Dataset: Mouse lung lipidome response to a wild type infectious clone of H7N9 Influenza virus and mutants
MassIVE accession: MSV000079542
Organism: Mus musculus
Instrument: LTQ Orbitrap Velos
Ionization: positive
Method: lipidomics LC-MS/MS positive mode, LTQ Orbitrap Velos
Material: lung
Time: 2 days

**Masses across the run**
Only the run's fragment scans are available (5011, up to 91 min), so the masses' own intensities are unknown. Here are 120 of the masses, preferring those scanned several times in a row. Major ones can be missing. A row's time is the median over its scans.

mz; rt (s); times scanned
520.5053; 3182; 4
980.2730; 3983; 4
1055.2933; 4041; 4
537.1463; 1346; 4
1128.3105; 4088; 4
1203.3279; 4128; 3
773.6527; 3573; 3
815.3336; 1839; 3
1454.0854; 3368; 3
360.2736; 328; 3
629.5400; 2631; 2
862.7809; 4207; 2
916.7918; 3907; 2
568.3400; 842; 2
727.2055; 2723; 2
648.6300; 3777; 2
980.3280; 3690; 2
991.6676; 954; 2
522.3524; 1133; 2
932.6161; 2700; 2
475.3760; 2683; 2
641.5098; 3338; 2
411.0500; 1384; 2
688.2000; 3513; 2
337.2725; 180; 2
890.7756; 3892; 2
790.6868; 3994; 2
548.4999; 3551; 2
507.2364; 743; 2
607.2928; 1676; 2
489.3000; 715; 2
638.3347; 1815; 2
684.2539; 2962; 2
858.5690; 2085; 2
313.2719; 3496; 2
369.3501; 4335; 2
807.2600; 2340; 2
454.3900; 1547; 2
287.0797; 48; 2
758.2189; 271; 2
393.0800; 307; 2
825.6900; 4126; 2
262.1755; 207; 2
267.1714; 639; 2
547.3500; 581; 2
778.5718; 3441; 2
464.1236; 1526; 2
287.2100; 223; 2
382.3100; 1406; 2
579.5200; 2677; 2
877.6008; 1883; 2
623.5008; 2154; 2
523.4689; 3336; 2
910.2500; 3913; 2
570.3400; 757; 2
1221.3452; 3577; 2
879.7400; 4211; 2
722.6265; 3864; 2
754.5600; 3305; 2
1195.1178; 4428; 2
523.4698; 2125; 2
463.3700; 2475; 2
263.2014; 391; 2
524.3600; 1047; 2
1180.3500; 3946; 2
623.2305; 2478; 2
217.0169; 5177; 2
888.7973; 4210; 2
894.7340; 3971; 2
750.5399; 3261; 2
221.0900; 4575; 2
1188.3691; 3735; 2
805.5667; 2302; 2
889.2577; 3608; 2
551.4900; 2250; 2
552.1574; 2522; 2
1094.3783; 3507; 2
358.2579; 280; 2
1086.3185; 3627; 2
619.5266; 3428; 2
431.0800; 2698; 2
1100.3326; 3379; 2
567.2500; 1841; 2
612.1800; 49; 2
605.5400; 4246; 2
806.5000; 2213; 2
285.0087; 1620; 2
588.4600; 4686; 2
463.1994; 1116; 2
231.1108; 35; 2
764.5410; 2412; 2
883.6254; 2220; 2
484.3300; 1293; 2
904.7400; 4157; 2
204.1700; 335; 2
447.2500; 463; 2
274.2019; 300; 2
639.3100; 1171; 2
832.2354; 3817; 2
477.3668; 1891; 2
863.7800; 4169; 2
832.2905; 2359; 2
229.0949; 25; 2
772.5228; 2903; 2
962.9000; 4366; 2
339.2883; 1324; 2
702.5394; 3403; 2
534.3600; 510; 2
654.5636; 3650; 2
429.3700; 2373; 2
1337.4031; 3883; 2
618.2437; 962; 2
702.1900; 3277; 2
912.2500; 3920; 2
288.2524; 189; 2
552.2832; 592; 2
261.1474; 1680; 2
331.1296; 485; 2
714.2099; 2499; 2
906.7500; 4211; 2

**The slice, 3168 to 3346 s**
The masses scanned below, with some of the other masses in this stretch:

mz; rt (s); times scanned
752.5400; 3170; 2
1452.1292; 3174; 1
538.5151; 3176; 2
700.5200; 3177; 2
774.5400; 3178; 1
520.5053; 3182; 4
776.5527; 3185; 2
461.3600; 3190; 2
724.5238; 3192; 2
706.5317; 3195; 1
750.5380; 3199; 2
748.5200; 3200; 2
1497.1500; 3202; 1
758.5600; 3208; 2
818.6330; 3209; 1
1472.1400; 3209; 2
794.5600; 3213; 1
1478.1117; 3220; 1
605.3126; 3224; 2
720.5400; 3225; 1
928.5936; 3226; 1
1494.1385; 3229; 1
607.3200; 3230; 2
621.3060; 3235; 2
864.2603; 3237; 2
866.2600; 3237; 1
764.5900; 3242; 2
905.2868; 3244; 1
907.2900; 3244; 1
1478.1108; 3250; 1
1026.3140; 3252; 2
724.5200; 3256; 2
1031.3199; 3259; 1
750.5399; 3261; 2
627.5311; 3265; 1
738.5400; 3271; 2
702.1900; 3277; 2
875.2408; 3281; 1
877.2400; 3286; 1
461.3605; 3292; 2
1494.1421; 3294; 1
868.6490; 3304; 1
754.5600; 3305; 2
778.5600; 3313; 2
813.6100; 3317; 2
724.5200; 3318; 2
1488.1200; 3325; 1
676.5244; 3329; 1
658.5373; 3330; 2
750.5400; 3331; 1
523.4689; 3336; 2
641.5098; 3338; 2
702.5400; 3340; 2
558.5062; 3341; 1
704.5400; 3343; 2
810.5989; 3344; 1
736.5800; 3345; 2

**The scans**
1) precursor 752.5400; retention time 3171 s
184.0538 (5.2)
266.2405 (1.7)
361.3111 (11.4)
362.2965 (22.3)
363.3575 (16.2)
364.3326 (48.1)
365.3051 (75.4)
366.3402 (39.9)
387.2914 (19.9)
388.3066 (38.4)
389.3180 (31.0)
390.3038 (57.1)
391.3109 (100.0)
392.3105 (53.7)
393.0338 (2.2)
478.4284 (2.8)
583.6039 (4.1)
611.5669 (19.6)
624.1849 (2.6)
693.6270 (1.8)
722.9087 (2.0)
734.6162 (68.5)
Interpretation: Tentative composition C39H79NO10P+. Estimated probability 0.59.
Assigned peaks:
  387.2914: C28H37N+•
  365.3051: C23H41O3+

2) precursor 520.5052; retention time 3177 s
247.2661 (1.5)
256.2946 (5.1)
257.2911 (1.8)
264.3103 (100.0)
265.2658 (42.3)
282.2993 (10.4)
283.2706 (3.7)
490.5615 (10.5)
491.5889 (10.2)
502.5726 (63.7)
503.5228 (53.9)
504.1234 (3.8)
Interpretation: The ion is C34H66NO2+. A better scan would help confirm this. Some main peaks are unassigned, so the spectrum may be mixed.

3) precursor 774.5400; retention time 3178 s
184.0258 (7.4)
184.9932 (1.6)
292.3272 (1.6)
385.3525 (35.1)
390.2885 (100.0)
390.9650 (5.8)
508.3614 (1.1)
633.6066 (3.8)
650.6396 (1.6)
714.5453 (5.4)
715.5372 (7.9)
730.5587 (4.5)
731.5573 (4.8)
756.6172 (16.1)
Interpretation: The ion is C45H77NO7P+. Estimated probability 0.97. Class: Glycerophospholipids. A better scan would help confirm this.

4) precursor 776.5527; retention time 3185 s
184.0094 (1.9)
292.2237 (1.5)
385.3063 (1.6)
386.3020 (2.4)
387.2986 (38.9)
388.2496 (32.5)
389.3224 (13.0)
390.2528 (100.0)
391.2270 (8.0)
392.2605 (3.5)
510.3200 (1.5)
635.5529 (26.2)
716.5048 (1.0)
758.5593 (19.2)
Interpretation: The ion is C45H79NO7P+. A better scan would help confirm this. Estimated probability 0.97.
Assigned peaks:
  635.5529: C40H76O3P+ loss of C5H3NO4
  391.2270: C26H31O3+

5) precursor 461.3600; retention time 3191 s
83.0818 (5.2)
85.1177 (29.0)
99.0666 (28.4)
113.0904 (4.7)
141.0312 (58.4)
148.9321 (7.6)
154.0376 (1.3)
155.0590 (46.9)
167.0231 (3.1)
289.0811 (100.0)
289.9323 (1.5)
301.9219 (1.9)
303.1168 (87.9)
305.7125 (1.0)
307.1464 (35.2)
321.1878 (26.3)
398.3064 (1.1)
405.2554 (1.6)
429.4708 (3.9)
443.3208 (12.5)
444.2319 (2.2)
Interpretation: Tentative composition C29H49O4+. A better scan would help confirm this. Some main peaks are unassigned, so the spectrum may be mixed.

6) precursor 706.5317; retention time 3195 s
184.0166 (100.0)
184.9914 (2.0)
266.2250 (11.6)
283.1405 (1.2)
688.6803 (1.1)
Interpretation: Tentative composition C38H77NO8P+. A better scan would help confirm this.

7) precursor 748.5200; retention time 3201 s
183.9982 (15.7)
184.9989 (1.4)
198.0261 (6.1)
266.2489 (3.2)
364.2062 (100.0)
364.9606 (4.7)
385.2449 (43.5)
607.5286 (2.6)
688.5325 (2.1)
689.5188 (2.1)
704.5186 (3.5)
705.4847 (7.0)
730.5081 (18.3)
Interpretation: Not annotated.

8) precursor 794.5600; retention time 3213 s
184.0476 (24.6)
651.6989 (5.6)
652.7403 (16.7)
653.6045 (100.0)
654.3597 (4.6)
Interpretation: Tentative composition C45H79NO8P+. The selected precursor is its M+2 isotope peak.

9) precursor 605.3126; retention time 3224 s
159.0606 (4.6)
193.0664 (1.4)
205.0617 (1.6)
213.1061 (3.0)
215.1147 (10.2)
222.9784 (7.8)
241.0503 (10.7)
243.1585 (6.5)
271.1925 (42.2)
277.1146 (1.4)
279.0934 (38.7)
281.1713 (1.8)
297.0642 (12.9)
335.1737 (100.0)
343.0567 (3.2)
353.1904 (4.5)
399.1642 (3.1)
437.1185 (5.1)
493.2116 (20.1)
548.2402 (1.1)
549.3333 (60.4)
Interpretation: Likely Bis (2,4-di-tert-butylphenyl) pentaerythritol diphosphite, CC(C)(C)c1ccc(OP2OCC3(CO2)COP(Oc2ccc(C(C)(C)C)cc2C(C)(C)C)OC3)c(C(C)(C)C)c1 (C33H50O6P2, [M+H]+). Estimated probability 0.73. Class: Benzene and substituted derivatives. A better scan would help confirm this.
Chance of each structure for C33H50O6P2 [M+H]+:
  Bis (2,4-di-tert-butylphenyl) pentaerythritol diphosphite, CC(C)(C)c1ccc(OP2OCC3(CO2)COP(Oc2ccc(C(C)(C)C)cc2C(C)(C)C)OC3)c(C(C)(C)C)c1 (0.73)
  not listed (0.27)
Assigned peaks:
  335.1737: C12H33O6P2+
  297.0642: C10H19O6P2+

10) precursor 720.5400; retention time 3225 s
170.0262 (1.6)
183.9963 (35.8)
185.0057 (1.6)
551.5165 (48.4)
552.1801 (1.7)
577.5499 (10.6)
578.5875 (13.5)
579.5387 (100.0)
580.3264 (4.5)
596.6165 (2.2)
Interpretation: Tentative composition C39H77NO8P+. The selected precursor is its M+2 isotope peak.

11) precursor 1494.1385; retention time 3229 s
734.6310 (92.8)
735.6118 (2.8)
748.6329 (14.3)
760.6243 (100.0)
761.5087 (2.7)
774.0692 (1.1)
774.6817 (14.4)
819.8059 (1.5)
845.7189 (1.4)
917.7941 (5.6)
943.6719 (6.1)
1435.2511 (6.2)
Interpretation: Tentative composition C80H164N2NaO16P2+. Another ion of the same compound would help confirm this. Some main peaks are unassigned, so the spectrum may be mixed.

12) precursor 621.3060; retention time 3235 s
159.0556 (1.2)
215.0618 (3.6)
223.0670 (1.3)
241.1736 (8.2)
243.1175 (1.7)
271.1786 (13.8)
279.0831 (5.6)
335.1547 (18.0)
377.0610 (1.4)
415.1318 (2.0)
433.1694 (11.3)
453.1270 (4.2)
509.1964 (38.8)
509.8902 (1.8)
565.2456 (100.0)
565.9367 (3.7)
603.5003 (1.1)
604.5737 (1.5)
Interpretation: C33H51O7P2+; most likely C33H50O7P2 as [M+H]+. No structure assigned. A better scan would help confirm this. Estimated probability 0.89.
Chance of each structure for C33H50O7P2 [M+H]+:
  CC(C)(C)c1ccc(OP2OCC3(CO2)COP(=O)(Oc2ccc(C(C)(C)C)cc2C(C)(C)C)OC3)c(C(C)(C)C)c1 (0.29)
  CC(C)(C)c1ccc(OP2(=O)OCC3(CO2)COP(=O)(c2ccc(C(C)(C)C)cc2C(C)(C)C)OC3)c(C(C)(C)C)c1 (in silico) (0.03)
  not listed (0.68)
Assigned peaks:
  565.2456: C29H43O7P2+ loss of C4H8
  433.1694: C23H31O4P2+ loss of C10H20O3

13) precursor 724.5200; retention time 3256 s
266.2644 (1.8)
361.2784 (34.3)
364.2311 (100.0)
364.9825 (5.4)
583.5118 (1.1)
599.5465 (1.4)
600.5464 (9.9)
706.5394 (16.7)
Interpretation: Tentative composition C41H75NO7P+. A better scan would help confirm this.

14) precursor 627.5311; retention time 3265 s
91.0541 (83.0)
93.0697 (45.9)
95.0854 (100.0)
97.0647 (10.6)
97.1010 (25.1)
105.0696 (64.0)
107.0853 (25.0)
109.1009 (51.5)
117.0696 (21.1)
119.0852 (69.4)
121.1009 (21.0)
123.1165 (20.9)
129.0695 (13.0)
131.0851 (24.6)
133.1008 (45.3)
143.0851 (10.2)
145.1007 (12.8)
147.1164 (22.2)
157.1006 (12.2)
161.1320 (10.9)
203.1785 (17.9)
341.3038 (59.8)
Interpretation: Tentative composition C41H71O4+.
Assigned peaks:
  341.3038: C21H41O3+
  203.1785: C15H23+
  161.1320: C12H17+
  157.1006: C12H13+
  147.1164: C11H15+
  145.1007: C11H13+
  143.0851: C11H11+
  133.1008: C10H13+
  131.0851: C10H11+
  129.0695: C10H9+
  123.1165: C9H15+
  121.1009: C9H13+
  119.0852: C9H11+
  117.0696: C9H9+
  109.1009: C8H13+
  107.0853: C8H11+
  105.0696: C8H9+
  97.1010: C7H13+
  97.0647: C6H9O+
  95.0854: C7H11+
  93.0697: C7H9+
  91.0541: C7H7+

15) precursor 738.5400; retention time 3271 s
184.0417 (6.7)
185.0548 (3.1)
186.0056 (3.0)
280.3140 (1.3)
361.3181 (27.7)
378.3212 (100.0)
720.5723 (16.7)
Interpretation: Tentative composition C42H77NO7P+. A better scan would help confirm this.

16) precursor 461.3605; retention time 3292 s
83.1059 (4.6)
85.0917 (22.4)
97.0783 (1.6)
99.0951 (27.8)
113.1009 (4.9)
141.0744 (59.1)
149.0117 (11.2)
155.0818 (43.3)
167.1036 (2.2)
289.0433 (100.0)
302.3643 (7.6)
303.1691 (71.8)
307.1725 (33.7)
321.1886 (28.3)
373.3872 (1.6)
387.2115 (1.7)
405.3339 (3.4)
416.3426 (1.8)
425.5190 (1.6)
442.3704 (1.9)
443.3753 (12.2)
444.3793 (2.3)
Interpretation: Tentative composition C29H49O4+. A better scan would help confirm this. Some main peaks are unassigned, so the spectrum may be mixed.

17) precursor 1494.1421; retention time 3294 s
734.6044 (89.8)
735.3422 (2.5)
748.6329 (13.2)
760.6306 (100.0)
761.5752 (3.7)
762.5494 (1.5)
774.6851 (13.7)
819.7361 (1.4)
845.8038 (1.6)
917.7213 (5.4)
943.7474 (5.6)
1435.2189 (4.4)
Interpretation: Tentative composition C80H164N2NaO16P2+. Another ion of the same compound would help confirm this. Some main peaks are unassigned, so the spectrum may be mixed.

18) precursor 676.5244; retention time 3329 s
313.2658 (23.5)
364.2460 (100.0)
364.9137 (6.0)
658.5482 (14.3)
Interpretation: Tentative composition C37H75NO7P+. Estimated probability 0.64.
Assigned peaks:
  364.2460: C21H34NO4+

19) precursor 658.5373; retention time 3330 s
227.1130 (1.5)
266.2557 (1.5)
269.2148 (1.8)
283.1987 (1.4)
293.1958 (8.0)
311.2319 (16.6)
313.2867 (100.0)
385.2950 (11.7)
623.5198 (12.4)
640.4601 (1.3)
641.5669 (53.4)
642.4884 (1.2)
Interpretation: Tentative composition C41H72NO5+.
Assigned peaks:
  385.2950: C22H41O5+
  313.2867: C23H37+

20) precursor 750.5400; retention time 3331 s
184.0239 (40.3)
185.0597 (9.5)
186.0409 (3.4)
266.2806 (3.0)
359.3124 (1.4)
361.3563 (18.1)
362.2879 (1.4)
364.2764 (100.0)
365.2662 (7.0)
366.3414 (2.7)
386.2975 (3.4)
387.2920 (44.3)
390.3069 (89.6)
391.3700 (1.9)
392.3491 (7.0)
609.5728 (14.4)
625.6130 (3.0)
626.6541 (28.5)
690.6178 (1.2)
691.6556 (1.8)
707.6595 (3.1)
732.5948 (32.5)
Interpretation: Tentative composition C43H77NO7P+.

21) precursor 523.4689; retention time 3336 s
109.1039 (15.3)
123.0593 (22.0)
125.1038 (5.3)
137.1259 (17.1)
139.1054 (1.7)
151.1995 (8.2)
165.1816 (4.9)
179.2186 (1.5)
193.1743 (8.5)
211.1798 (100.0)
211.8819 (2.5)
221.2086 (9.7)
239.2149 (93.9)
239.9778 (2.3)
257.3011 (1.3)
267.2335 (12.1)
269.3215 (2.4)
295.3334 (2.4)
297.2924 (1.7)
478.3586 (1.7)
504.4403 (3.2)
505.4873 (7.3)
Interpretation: The ion is C33H63O4+. A better scan would help confirm this. Some main peaks are unassigned, so the spectrum may be mixed.

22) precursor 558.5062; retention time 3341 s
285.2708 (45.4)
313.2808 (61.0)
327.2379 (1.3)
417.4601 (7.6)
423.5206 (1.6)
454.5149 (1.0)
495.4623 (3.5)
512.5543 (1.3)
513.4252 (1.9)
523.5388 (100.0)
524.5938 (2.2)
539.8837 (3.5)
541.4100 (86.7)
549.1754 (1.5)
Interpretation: Tentative composition C33H68NO5+. A better scan would help confirm this. Some main peaks are unassigned, so the spectrum may be mixed.

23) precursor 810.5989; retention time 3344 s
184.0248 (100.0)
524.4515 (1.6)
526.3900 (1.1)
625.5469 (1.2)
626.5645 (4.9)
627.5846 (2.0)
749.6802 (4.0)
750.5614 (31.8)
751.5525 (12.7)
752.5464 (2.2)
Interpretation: Tentative composition C46H85NO8P+. A better scan would help confirm this.

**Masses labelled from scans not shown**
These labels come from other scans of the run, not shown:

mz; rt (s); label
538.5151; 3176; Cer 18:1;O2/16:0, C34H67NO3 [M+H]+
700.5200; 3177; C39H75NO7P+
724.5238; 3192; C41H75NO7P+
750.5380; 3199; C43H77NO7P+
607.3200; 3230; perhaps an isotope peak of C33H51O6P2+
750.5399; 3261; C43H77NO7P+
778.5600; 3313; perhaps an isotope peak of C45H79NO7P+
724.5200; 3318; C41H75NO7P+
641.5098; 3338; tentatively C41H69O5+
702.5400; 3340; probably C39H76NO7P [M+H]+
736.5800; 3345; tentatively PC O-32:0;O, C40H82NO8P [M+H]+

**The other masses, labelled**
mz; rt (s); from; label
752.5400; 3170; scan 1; tentatively C39H79NO10P+
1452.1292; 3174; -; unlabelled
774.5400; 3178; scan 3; probably C45H77NO7P+
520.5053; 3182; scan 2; probably C34H66NO2+ (the spectrum may be mixed)
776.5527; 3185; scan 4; probably C45H79NO7P+
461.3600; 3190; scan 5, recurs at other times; tentatively C29H49O4+ (the spectrum may be mixed) (perhaps background, or a peak's tail)
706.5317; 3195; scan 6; tentatively C38H77NO8P+
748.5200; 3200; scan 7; unlabelled
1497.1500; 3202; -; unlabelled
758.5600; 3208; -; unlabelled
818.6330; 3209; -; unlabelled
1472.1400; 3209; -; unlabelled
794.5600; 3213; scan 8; perhaps an isotope peak of C45H79NO8P+
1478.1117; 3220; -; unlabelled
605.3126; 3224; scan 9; likely Bis (2,4-di-tert-butylphenyl) pentaerythritol diphosphite, C33H50O6P2 [M+H]+, usually a lab contaminant
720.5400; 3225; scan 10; perhaps an isotope peak of C39H77NO8P+
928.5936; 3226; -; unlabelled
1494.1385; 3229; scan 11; tentatively C80H164N2NaO16P2+ (the spectrum may be mixed)
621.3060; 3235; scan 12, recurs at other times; probably C33H50O7P2 [M+H]+ (perhaps background, or a peak's tail)
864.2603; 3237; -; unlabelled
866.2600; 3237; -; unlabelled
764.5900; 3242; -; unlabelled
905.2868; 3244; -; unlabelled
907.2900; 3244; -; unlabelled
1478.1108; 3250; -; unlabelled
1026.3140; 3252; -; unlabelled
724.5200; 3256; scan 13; tentatively C41H75NO7P+
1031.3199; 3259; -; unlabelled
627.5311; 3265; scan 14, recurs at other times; tentatively C41H71O4+ (perhaps background, or a peak's tail)
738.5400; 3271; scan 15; tentatively C42H77NO7P+
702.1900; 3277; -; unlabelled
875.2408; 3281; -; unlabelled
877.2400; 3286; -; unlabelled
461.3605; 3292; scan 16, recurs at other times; tentatively C29H49O4+ (the spectrum may be mixed) (perhaps background, or a peak's tail)
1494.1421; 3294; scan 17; tentatively C80H164N2NaO16P2+ (the spectrum may be mixed)
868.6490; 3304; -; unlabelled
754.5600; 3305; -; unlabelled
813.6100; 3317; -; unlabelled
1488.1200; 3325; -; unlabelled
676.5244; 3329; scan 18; tentatively C37H75NO7P+
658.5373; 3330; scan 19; tentatively C41H72NO5+
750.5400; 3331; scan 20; tentatively C43H77NO7P+
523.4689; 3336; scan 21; probably C33H63O4+ (the spectrum may be mixed)
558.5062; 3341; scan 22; tentatively C33H68NO5+ (the spectrum may be mixed)
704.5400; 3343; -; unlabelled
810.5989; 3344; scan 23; tentatively C46H85NO8P+